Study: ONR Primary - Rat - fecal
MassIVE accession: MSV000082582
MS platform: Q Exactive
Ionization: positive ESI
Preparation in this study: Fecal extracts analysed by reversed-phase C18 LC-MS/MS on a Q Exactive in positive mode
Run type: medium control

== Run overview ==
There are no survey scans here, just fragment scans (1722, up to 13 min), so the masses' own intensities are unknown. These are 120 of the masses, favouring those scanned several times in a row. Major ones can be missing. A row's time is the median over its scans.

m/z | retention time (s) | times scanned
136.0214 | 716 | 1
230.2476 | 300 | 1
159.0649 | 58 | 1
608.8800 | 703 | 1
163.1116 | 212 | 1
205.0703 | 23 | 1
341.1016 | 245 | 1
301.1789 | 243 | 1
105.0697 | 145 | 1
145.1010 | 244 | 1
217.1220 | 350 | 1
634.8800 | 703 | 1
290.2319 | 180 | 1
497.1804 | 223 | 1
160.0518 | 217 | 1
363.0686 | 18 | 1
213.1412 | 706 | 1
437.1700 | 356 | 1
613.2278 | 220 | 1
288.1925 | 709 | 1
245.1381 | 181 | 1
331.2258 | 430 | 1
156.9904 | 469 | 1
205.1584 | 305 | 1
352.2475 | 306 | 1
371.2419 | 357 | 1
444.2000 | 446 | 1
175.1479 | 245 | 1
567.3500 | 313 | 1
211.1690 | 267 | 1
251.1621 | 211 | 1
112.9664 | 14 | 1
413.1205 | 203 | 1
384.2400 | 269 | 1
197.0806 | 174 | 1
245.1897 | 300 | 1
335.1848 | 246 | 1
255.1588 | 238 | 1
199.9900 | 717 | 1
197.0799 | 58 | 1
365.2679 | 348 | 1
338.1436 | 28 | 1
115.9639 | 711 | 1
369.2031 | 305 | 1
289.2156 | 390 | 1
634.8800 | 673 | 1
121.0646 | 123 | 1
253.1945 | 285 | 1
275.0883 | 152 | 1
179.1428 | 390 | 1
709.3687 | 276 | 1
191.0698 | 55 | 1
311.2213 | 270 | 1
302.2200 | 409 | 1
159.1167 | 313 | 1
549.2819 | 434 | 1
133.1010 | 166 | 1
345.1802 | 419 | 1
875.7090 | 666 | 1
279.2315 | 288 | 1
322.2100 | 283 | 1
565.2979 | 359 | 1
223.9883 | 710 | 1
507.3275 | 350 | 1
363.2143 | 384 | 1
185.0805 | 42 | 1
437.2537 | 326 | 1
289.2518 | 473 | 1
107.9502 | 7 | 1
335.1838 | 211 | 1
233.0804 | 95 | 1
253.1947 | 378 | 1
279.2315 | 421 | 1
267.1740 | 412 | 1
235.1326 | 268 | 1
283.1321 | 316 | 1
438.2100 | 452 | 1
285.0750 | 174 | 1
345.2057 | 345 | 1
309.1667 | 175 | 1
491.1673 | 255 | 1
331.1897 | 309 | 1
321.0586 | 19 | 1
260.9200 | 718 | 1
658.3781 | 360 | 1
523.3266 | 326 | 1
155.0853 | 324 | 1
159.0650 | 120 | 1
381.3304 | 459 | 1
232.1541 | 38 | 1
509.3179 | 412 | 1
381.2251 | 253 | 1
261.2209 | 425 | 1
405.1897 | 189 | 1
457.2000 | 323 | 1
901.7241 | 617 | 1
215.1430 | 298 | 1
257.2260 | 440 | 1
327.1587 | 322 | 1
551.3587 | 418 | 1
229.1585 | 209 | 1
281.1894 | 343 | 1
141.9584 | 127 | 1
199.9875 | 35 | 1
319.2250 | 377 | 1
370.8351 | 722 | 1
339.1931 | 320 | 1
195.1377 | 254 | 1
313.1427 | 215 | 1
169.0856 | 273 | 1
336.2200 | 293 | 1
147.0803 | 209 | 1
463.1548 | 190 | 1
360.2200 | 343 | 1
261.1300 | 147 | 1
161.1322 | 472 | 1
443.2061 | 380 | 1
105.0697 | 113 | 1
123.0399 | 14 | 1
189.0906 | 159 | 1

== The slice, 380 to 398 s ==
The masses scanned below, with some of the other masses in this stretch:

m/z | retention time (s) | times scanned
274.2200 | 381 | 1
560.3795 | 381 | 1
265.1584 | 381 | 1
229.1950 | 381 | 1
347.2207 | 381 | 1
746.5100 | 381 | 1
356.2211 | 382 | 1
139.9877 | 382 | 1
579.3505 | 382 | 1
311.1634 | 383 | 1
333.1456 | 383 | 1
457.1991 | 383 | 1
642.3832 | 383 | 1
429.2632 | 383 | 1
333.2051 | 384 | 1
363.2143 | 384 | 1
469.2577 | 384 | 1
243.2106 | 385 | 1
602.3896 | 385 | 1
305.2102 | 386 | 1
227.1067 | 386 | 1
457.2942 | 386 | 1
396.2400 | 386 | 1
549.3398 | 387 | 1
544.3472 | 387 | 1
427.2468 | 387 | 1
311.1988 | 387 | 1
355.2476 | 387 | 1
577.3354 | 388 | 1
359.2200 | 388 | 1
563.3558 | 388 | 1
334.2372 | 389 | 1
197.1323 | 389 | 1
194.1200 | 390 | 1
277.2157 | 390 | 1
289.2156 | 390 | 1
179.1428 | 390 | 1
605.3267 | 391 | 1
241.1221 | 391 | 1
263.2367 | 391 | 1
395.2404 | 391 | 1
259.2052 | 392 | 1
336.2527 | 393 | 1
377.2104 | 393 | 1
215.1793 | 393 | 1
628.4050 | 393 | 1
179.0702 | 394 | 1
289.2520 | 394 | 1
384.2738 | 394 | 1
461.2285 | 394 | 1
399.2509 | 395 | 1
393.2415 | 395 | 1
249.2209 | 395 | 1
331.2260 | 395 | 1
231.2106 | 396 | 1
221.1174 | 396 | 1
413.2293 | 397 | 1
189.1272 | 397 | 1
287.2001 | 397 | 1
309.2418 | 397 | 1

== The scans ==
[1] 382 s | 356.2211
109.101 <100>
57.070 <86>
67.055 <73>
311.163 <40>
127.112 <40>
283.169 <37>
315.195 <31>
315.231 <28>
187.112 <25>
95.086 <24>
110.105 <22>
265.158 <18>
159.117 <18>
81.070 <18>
Ranked ion formulas (unconfirmed): C22H30NO3+ 0.87. The first would be C22H29NO3 as [M+H]+. Assuming C22H30NO3+: assigned ions: 315.195 C20H27O3+, 311.163 C20H23O3+, 283.169 C19H23O2+, 265.158 C19H21O+, 187.112 C13H15O+, 159.117 C12H15+, 127.112 C8H15O+, 109.101 C8H13+, 95.086 C7H11+, 81.070 C6H9+, 67.055 C5H7+, 57.070 C4H9+. Mass differences fit C2H7N to 311.163, C3H9NO2 to 265.158.

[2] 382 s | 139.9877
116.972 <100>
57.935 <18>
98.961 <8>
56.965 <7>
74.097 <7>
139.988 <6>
Likely inorganic or metal-containing ion. A better scan would help confirm this.

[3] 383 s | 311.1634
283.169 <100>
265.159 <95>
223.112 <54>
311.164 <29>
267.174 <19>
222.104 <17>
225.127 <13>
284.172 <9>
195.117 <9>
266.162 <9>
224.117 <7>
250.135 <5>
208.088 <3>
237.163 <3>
Ion formula C20H23O3+; adduct and structure open.
Peak assignments: 195.117: C15H15+; 222.104: C16H14O+•; 223.112: C16H15O+ (loss of C4H8O2); 225.127: C16H17O+ (loss of C4H6O2); 265.159: C19H21O+ (loss of CH2O2); 267.174: C19H23O+ (loss of CO2); 283.169: C19H23O2+ (loss of CO); 311.164: C20H23O3+ (precursor)

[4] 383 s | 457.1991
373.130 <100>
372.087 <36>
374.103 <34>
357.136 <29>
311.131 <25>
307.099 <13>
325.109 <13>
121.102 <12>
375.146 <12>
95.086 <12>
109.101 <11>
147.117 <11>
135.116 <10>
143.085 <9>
Best ion formula, uncertain: C24H30ClN4O3+.

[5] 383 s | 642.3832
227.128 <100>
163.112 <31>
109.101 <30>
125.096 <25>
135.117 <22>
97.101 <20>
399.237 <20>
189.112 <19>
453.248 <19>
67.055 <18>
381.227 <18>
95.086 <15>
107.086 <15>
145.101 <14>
Likely formula C33H52O11 ([M+NH4]+, ion C33H56NO11+).
Peak assignments: 67.055: C5H7+; 95.086: C7H11+; 97.101: C7H13+; 107.086: C8H11+; 109.101: C8H13+; 125.096: C8H13O+; 135.117: C10H15+; 145.101: C11H13+; 163.112: C11H15O+; 189.112: C9H17O4+; 227.128: C12H19O4+; 381.227: C21H33O6+; 399.237: C21H35O7+; 453.248: C24H37O8+

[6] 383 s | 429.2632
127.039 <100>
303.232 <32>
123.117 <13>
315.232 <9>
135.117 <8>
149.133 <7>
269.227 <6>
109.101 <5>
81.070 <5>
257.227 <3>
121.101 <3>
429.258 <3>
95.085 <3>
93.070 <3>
Best ion formula, uncertain: C26H37O5+.
Peak assignments: 81.070: C6H9+; 109.101: C8H13+; 123.117: C9H15+; 127.039: C6H7O3+; 135.117: C10H15+; 149.133: C11H17+; 269.227: C20H29+; 303.232: C20H31O2+; 315.232: C21H31O2+

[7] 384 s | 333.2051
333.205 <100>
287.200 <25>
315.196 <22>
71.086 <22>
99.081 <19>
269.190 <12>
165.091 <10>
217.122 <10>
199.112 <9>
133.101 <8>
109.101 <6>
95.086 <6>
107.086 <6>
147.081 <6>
Ion formula C20H29O4+; adduct and structure open.
Peak assignments: 71.086: C5H11+; 95.086: C7H11+; 99.081: C6H11O+; 107.086: C8H11+; 109.101: C8H13+; 133.101: C10H13+; 147.081: C10H11O+; 165.091: C10H13O2+; 199.112: C14H15O+; 217.122: C14H17O2+; 269.190: C19H25O+ (loss of CH2O2 + H2O); 287.200: C19H27O2+ (loss of CH2O2); 315.196: C20H27O3+ (loss of H2O); 333.205: C20H29O4+ (precursor)

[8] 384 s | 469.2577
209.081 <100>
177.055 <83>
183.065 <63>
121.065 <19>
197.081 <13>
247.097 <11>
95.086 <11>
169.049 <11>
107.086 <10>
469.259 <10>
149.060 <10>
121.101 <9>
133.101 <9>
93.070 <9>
Ion formula C28H37O6+; adduct and structure open.
Peak assignments: 93.070: C7H9+; 95.086: C7H11+; 107.086: C8H11+; 121.065: C8H9O+; 121.101: C9H13+; 133.101: C10H13+; 149.060: C9H9O2+; 169.049: C8H9O4+; 177.055: C10H9O3+; 183.065: C9H11O4+; 197.081: C10H13O4+; 209.081: C11H13O4+; 247.097: C14H15O4+; 469.259: C28H37O6+ (precursor)

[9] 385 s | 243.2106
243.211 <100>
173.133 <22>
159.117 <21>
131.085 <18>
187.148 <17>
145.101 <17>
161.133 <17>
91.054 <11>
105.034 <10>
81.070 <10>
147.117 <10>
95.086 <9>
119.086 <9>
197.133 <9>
Ion formula C18H27+; adduct and structure open.
Structure candidates for C18H28O [M+H-H2O]+, most likely first: 4% CCC=CCC=CCC=CC=CC(O)CC=CCC (in silico); 3% CCC=CCC=CC=CC(O)CC=CCC=CCC (in silico); 3% CCC=CCC=CCC=CCC=CC=CC(O)CC (in silico); 90% something else
Peak assignments: 81.070: C6H9+; 91.054: C7H7+; 95.086: C7H11+; 119.086: C9H11+; 131.085: C10H11+; 145.101: C11H13+ (loss of C7H14); 147.117: C11H15+ (loss of C7H12); 159.117: C12H15+ (loss of C6H12); 161.133: C12H17+ (loss of C6H10); 173.133: C13H17+ (loss of C5H10); 187.148: C14H19+ (loss of C4H8); 243.211: C18H27+ (precursor)

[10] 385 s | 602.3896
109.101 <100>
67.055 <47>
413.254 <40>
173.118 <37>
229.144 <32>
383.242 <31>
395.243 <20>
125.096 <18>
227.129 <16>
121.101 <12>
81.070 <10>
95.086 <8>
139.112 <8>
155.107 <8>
Likely formula C31H52O10 ([M+NH4]+, ion C31H56NO10+).
Peak assignments: 67.055: C5H7+; 81.070: C6H9+; 95.086: C7H11+; 109.101: C8H13+; 121.101: C9H13+; 125.096: C8H13O+; 139.112: C9H15O+; 155.107: C9H15O2+; 173.118: C9H17O3+; 227.129: C12H19O4+; 229.144: C12H21O4+; 383.242: C21H35O6+; 395.243: C22H35O6+; 413.254: C22H37O7+

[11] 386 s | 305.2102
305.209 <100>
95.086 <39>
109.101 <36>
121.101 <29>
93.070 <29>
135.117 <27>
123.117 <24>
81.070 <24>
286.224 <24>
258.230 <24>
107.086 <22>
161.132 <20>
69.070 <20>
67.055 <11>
Ion formula C19H29O3+; adduct and structure open. This ion alone may not settle the call.
Peak assignments: 67.055: C5H7+; 69.070: C5H9+; 81.070: C6H9+; 93.070: C7H9+; 95.086: C7H11+; 107.086: C8H11+; 109.101: C8H13+; 121.101: C9H13+; 123.117: C9H15+; 135.117: C10H15+; 161.132: C12H17+; 305.209: C19H29O3+ (precursor)

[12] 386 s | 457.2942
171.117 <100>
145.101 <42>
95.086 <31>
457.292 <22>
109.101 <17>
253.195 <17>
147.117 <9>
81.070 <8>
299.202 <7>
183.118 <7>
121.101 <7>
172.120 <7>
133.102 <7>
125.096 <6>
Ion formula C28H41O5+; adduct and structure open.
Peak assignments: 81.070: C6H9+; 95.086: C7H11+; 109.101: C8H13+; 121.101: C9H13+; 125.096: C8H13O+; 133.102: C10H13+; 145.101: C11H13+; 147.117: C11H15+; 171.117: C13H15+; 253.195: C19H25+; 457.292: C28H41O5+ (precursor)

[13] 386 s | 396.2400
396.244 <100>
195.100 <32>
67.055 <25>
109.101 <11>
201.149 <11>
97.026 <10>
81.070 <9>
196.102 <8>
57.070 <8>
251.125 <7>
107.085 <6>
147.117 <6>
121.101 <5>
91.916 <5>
Ranked ion formulas (unconfirmed): C20H35N3O3P+ 0.09. Small ions: 147.117 C11H15+, 121.101 C9H13+, 109.101 C8H13+, 107.085 C8H11+, 81.070 C6H9+, 67.055 C5H7+, 57.070 C4H9+.

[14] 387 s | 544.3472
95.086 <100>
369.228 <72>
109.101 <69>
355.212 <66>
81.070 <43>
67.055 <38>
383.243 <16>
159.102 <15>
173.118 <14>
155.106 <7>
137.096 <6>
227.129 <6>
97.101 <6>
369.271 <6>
Likely formula C28H46O9 ([M+NH4]+, ion C28H50NO9+).
Peak assignments: 67.055: C5H7+; 81.070: C6H9+; 95.086: C7H11+; 97.101: C7H13+; 109.101: C8H13+; 137.096: C9H13O+; 155.106: C9H15O2+; 159.102: C8H15O3+; 173.118: C9H17O3+; 227.129: C12H19O4+; 355.212: C19H31O6+; 369.228: C20H33O6+; 383.243: C21H35O6+

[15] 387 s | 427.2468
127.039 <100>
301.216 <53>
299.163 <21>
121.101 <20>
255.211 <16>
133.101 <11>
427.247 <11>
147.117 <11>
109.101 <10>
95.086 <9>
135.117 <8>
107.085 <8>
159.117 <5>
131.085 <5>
Best ion formula, uncertain: C26H35O5+.
Peak assignments: 95.086: C7H11+; 107.085: C8H11+; 109.101: C8H13+; 121.101: C9H13+; 127.039: C6H7O3+; 131.085: C10H11+; 133.101: C10H13+; 135.117: C10H15+; 147.117: C11H15+; 159.117: C12H15+; 255.211: C19H27+; 301.216: C20H29O2+; 427.247: C26H35O5+ (precursor)

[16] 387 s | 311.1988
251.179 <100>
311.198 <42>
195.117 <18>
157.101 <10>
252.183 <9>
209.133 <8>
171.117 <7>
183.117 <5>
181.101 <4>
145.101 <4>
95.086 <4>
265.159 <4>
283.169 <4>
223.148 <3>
Ion formula C21H27O2+; adduct and structure open. Likely class: Prenol lipids.
Peak assignments: 145.101: C11H13+; 157.101: C12H13+; 171.117: C13H15+; 181.101: C14H13+; 183.117: C14H15+; 195.117: C15H15+; 209.133: C16H17+; 251.179: C19H23+ (loss of C2H4O2); 311.198: C21H27O2+ (precursor)

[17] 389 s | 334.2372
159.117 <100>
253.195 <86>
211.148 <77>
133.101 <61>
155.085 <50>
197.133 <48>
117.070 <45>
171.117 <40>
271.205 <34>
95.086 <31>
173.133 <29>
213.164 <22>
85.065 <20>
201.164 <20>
Likely formula C20H28O3 ([M+NH4]+, ion C20H32NO3+).
Peak assignments: 85.065: C5H9O+; 95.086: C7H11+; 117.070: C9H9+; 133.101: C10H13+; 155.085: C12H11+; 159.117: C12H15+; 171.117: C13H15+; 173.133: C13H17+; 201.164: C15H21+; 213.164: C16H21+; 253.195: C19H25+; 271.205: C19H27O+ (loss of CH5NO2)

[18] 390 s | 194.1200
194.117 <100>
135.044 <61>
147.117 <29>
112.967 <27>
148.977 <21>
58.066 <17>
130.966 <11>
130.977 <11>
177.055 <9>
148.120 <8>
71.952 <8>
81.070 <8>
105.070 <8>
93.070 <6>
Likely formula C11H15NO2 ([M+H]+, ion C11H16NO2+).

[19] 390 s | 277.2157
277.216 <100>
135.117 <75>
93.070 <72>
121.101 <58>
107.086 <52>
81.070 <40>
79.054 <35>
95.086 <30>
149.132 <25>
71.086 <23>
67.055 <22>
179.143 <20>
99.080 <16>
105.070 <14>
Ion formula C18H29O2+; adduct and structure open.
Peak assignments: 67.055: C5H7+; 71.086: C5H11+; 79.054: C6H7+; 81.070: C6H9+; 93.070: C7H9+; 95.086: C7H11+; 99.080: C6H11O+; 105.070: C8H9+; 107.086: C8H11+; 121.101: C9H13+; 135.117: C10H15+; 149.132: C11H17+; 179.143: C12H19O+ (loss of C6H10O); 277.216: C18H29O2+ (precursor)

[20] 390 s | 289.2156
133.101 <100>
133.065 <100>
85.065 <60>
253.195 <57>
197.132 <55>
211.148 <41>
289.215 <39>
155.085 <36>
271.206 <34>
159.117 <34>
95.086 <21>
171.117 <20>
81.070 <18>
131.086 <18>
Likely formula C19H28O2 ([M+H]+, ion C19H29O2+).
Peak assignments: 81.070: C6H9+; 85.065: C5H9O+; 95.086: C7H11+; 131.086: C10H11+; 133.065: C9H9O+; 133.101: C10H13+; 155.085: C12H11+; 159.117: C12H15+; 171.117: C13H15+; 211.148: C16H19+; 253.195: C19H25+ (loss of 2 H2O); 271.206: C19H27O+ (loss of H2O); 289.215: C19H29O2+ (precursor)

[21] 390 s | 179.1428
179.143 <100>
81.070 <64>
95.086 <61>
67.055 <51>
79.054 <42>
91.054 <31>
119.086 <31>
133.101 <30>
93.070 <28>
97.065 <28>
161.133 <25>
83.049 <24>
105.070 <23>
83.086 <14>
Ion formula C12H19O+; adduct and structure open.
Peak assignments: 67.055: C5H7+; 79.054: C6H7+; 81.070: C6H9+ (loss of C6H10O); 83.049: C5H7O+ (loss of C7H12); 83.086: C6H11+ (loss of C6H8O); 91.054: C7H7+ (loss of C5H12O); 93.070: C7H9+ (loss of C5H10O); 95.086: C7H11+ (loss of C5H8O); 97.065: C6H9O+ (loss of C6H10); 105.070: C8H9+ (loss of C4H10O); 119.086: C9H11+ (loss of C3H8O); 133.101: C10H13+ (loss of C2H6O); 161.133: C12H17+ (loss of H2O); 179.143: C12H19O+ (precursor)

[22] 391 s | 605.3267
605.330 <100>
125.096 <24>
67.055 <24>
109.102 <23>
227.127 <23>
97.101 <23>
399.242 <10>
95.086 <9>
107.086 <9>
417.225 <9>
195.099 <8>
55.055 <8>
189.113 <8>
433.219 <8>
Small ions: 125.096 C8H13O+, 109.102 C8H13+, 107.086 C8H11+, 97.101 C7H13+, 95.086 C7H11+, 67.055 C5H7+, 55.055 C4H7+.

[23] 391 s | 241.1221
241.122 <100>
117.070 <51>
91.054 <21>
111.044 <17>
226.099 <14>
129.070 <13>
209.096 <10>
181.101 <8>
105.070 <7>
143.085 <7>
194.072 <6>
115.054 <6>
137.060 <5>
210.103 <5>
Ion formula C16H17O2+; adduct and structure open.
Peak assignments: 91.054: C7H7+; 105.070: C8H9+; 111.044: C6H7O2+; 115.054: C9H7+; 117.070: C9H9+; 129.070: C10H9+; 137.060: C8H9O2+; 143.085: C11H11+ (loss of C5H6O2); 181.101: C14H13+ (loss of C2H4O2); 194.072: C14H10O+•; 209.096: C15H13O+ (loss of CH4O); 210.103: C15H14O+•; 226.099: C15H14O2+•; 241.122: C16H17O2+ (precursor)

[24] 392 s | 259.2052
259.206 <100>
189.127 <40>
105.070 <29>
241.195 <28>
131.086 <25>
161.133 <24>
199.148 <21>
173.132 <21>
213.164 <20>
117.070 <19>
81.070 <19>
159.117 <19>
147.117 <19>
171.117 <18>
Ion formula C18H27O+; adduct and structure open.
Peak assignments: 81.070: C6H9+; 105.070: C8H9+; 117.070: C9H9+; 131.086: C10H11+; 147.117: C11H15+; 159.117: C12H15+; 161.133: C12H17+ (loss of C6H10O); 171.117: C13H15+ (loss of C5H12O); 173.132: C13H17+ (loss of C5H10O); 189.127: C13H17O+ (loss of C5H10); 199.148: C15H19+ (loss of C3H8O); 213.164: C16H21+ (loss of C2H6O); 241.195: C18H25+ (loss of H2O); 259.206: C18H27O+ (precursor)

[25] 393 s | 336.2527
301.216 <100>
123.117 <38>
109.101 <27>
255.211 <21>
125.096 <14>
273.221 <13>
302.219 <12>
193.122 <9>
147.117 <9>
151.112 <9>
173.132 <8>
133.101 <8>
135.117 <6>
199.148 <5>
Level 3: related to the [M+NH4]+ ion of 6-acetyloxy-7-ethenyl-1,4a,7-trimethyl-3,4,4b,5,6,8,10,10a-octahydro-2H-phenanthrene-1-carboxylic acid, C=CC1(C)CC2=CCC3C(C)(C(=O)O)CCCC3(C)C2CC1OC(C)=O, with -C2H2O (-42.0106 Da). Formula C20H30O3, [M+NH4]+. The formula is firmer than the structure.
Peak assignments: 109.101: C8H13+; 123.117: C9H15+; 125.096: C8H13O+; 133.101: C10H13+; 135.117: C10H15+; 147.117: C11H15+; 151.112: C10H15O+; 173.132: C13H17+; 193.122: C12H17O2+; 255.211: C19H27+; 301.216: C20H29O2+ (loss of H2O + NH3)

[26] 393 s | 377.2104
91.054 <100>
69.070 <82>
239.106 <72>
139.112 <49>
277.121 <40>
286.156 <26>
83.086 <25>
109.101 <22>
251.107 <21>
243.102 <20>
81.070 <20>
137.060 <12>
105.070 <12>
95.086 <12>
Ion formula C25H29O3+; adduct and structure open.
Peak assignments: 69.070: C5H9+; 81.070: C6H9+; 83.086: C6H11+; 91.054: C7H7+; 95.086: C7H11+; 105.070: C8H9+; 109.101: C8H13+; 137.060: C8H9O2+; 139.112: C9H15O+; 239.106: C16H15O2+; 243.102: C15H15O3+; 251.107: C17H15O2+; 277.121: C19H17O2+; 286.156: C18H22O3+•

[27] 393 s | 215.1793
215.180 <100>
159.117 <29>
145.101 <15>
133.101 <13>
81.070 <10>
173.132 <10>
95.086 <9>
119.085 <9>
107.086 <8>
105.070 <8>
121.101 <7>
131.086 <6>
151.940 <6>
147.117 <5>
Ion formula C16H23+; adduct and structure open.
Peak assignments: 81.070: C6H9+; 95.086: C7H11+; 105.070: C8H9+; 107.086: C8H11+; 119.085: C9H11+ (loss of C7H12); 121.101: C9H13+ (loss of C7H10); 131.086: C10H11+ (loss of C6H12); 133.101: C10H13+ (loss of C6H10); 145.101: C11H13+ (loss of C5H10); 147.117: C11H15+ (loss of C5H8); 159.117: C12H15+ (loss of C4H8); 173.132: C13H17+ (loss of C3H6); 215.180: C16H23+ (precursor)

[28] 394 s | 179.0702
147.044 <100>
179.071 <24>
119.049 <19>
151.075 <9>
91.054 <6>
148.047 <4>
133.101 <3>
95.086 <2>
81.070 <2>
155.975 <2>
Ion formula C10H11O3+; adduct and structure open. Likely class: Cinnamic acids and derivatives.
Peak assignments: 91.054: C7H7+ (loss of C3H4O3); 119.049: C8H7O+ (loss of C2H4O2); 147.044: C9H7O2+ (loss of CH4O); 151.075: C9H11O2+ (loss of CO); 179.071: C10H11O3+ (precursor)

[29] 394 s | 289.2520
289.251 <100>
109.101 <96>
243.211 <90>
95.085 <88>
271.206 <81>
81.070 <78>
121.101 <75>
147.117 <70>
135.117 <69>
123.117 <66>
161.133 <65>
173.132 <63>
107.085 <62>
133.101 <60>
Ion formula C20H33O+; adduct and structure open.
Peak assignments: 81.070: C6H9+; 95.085: C7H11+; 107.085: C8H11+; 109.101: C8H13+; 121.101: C9H13+; 123.117: C9H15+; 133.101: C10H13+; 135.117: C10H15+; 147.117: C11H15+; 161.133: C12H17+; 173.132: C13H17+; 243.211: C18H27+ (loss of C2H6O); 289.251: C20H33O+ (precursor)

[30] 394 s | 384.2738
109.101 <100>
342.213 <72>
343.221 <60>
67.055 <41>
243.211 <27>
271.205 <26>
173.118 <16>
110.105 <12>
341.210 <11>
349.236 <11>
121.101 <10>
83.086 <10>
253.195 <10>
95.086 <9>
Ion formula C21H38NO5+; adduct and structure open.
Peak assignments: 67.055: C5H7+; 83.086: C6H11+; 95.086: C7H11+; 109.101: C8H13+; 121.101: C9H13+; 173.118: C9H17O3+; 243.211: C18H27+; 253.195: C19H25+; 271.205: C19H27O+

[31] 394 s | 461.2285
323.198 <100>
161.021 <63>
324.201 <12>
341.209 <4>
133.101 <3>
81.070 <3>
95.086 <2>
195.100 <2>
Best ion formula, uncertain: C27H34NaO5+.
Peak assignments: 161.021: C7H6NaO3+; 323.198: C20H28NaO2+

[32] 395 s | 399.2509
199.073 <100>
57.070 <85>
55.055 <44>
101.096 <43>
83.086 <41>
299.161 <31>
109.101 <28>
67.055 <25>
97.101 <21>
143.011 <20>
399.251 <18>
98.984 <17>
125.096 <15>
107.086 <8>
Tri(butoxyethyl)phosphate, CCCCOCCOP(=O)(OCCOCCCC)OCCOCCCC; C18H39O7P, [M+H]+. No standard was run.
Structure candidates for C18H39O7P [M+H]+, most likely first: 94% Tri(butoxyethyl)phosphate, CCCCOCCOP(=O)(OCCOCCCC)OCCOCCCC; 6% something else
Peak assignments: 55.055: C4H7+; 57.070: C4H9+; 67.055: C5H7+; 83.086: C6H11+; 97.101: C7H13+; 98.984: H4O4P+; 101.096: C6H13O+; 107.086: C8H11+; 109.101: C8H13+; 125.096: C8H13O+; 143.011: C2H8O5P+; 199.073: C6H16O5P+; 299.161: C12H28O6P+; 399.251: C18H40O7P+ (precursor)

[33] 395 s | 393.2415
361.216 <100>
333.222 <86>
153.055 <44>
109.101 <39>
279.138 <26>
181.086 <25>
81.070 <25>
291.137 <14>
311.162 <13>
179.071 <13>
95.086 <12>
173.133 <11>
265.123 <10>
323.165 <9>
Best ion formula, uncertain: C26H33O3+.
Peak assignments: 81.070: C6H9+; 95.086: C7H11+; 109.101: C8H13+; 153.055: C8H9O3+; 173.133: C13H17+; 181.086: C10H13O3+; 265.123: C18H17O2+; 279.138: C19H19O2+; 323.165: C21H23O3+ (loss of C5H10); 333.222: C24H29O+ (loss of C2H4O2); 361.216: C25H29O2+ (loss of CH4O)

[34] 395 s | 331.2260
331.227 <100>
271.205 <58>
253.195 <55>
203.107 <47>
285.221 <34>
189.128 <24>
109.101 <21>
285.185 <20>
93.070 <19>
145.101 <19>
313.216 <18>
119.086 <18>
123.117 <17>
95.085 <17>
Likely formula C21H30O3 ([M+H]+, ion C21H31O3+).
Structure candidates for C21H30O3 [M+H]+, most likely first: 8% COC(=O)C1(C)CCCC2(C)C3CC4C(=O)CC3(C=C4C)CCC12; 4% 15-Oxo-kaur-16-en-19-oic acid methyl ester, C=C1C(=O)C23CCC4C(C)(C(=O)OC)CCCC4(C)C2CCC1C3; 88% something else
Peak assignments: 93.070: C7H9+; 95.085: C7H11+; 109.101: C8H13+; 119.086: C9H11+; 123.117: C9H15+; 145.101: C11H13+; 189.128: C13H17O+; 203.107: C13H15O2+; 253.195: C19H25+ (loss of C2H6O3); 271.205: C19H27O+ (loss of C2H4O2); 285.185: C19H25O2+ (loss of C2H6O); 285.221: C20H29O+ (loss of CH2O2); 313.216: C21H29O2+ (loss of H2O); 331.227: C21H31O3+ (precursor)

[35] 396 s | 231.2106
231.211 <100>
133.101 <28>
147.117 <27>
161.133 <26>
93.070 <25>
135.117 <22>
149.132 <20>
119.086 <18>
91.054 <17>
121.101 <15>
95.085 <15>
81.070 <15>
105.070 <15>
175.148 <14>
Ion formula C17H27+; adduct and structure open.
Peak assignments: 81.070: C6H9+; 91.054: C7H7+; 93.070: C7H9+; 95.085: C7H11+; 105.070: C8H9+; 119.086: C9H11+; 121.101: C9H13+; 133.101: C10H13+ (loss of C7H14); 135.117: C10H15+ (loss of C7H12); 147.117: C11H15+ (loss of C6H12); 149.132: C11H17+ (loss of C6H10); 161.133: C12H17+ (loss of C5H10); 175.148: C13H19+ (loss of C4H8); 231.211: C17H27+ (precursor)

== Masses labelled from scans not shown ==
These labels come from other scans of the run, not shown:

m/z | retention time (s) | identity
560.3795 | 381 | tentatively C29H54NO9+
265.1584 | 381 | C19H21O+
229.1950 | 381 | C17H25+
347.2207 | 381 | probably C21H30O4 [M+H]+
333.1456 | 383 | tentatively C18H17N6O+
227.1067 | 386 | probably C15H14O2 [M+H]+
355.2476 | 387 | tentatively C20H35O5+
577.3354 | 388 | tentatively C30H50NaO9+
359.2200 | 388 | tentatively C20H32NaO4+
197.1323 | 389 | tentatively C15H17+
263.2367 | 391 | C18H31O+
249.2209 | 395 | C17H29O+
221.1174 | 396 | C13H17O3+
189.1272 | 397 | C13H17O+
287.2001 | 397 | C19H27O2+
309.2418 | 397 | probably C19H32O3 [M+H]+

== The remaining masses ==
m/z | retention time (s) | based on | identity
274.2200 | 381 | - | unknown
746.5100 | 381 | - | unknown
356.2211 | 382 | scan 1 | unknown
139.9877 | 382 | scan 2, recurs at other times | probably an inorganic or metal-containing ion (perhaps background, or a peak's tail)
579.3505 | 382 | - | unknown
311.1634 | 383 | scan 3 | C20H23O3+
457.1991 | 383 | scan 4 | tentatively C24H30ClN4O3+
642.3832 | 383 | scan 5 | probably C33H52O11 [M+NH4]+
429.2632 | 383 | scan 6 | tentatively C26H37O5+
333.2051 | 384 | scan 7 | C20H29O4+
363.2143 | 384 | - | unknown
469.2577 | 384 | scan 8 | C28H37O6+
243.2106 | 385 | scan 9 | C18H27+
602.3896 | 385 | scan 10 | probably C31H52O10 [M+NH4]+
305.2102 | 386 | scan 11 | probably C19H29O3+
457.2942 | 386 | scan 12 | C28H41O5+
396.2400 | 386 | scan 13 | unknown
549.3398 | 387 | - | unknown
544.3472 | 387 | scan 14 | probably C28H46O9 [M+NH4]+
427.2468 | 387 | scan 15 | tentatively C26H35O5+
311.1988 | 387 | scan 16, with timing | C21H27O2+, though it may just be [M+Na]+ of the molecule that gives 289.2156 (C19H28O2)
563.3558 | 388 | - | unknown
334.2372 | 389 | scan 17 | probably C20H28O3 [M+NH4]+
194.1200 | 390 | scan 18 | probably C11H15NO2 [M+H]+
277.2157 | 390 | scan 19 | C18H29O2+
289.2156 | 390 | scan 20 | probably C19H28O2 [M+H]+
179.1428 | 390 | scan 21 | C12H19O+
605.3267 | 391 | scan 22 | unknown
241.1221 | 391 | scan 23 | C16H17O2+
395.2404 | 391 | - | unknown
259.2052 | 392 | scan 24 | C18H27O+
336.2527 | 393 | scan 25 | probably C20H30O3 [M+NH4]+
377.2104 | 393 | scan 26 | C25H29O3+
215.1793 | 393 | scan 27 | C16H23+
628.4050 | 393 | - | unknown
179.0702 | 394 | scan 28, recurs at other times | C10H11O3+ (perhaps background, or a peak's tail)
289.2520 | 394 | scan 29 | C20H33O+
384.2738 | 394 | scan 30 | C21H38NO5+
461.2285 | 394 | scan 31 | tentatively C27H34NaO5+
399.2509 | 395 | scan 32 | Tri(butoxyethyl)phosphate, C18H39O7P [M+H]+, usually a lab contaminant
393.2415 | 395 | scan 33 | tentatively C26H33O3+
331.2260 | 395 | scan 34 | probably C21H30O3 [M+H]+
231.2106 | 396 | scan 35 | C17H27+
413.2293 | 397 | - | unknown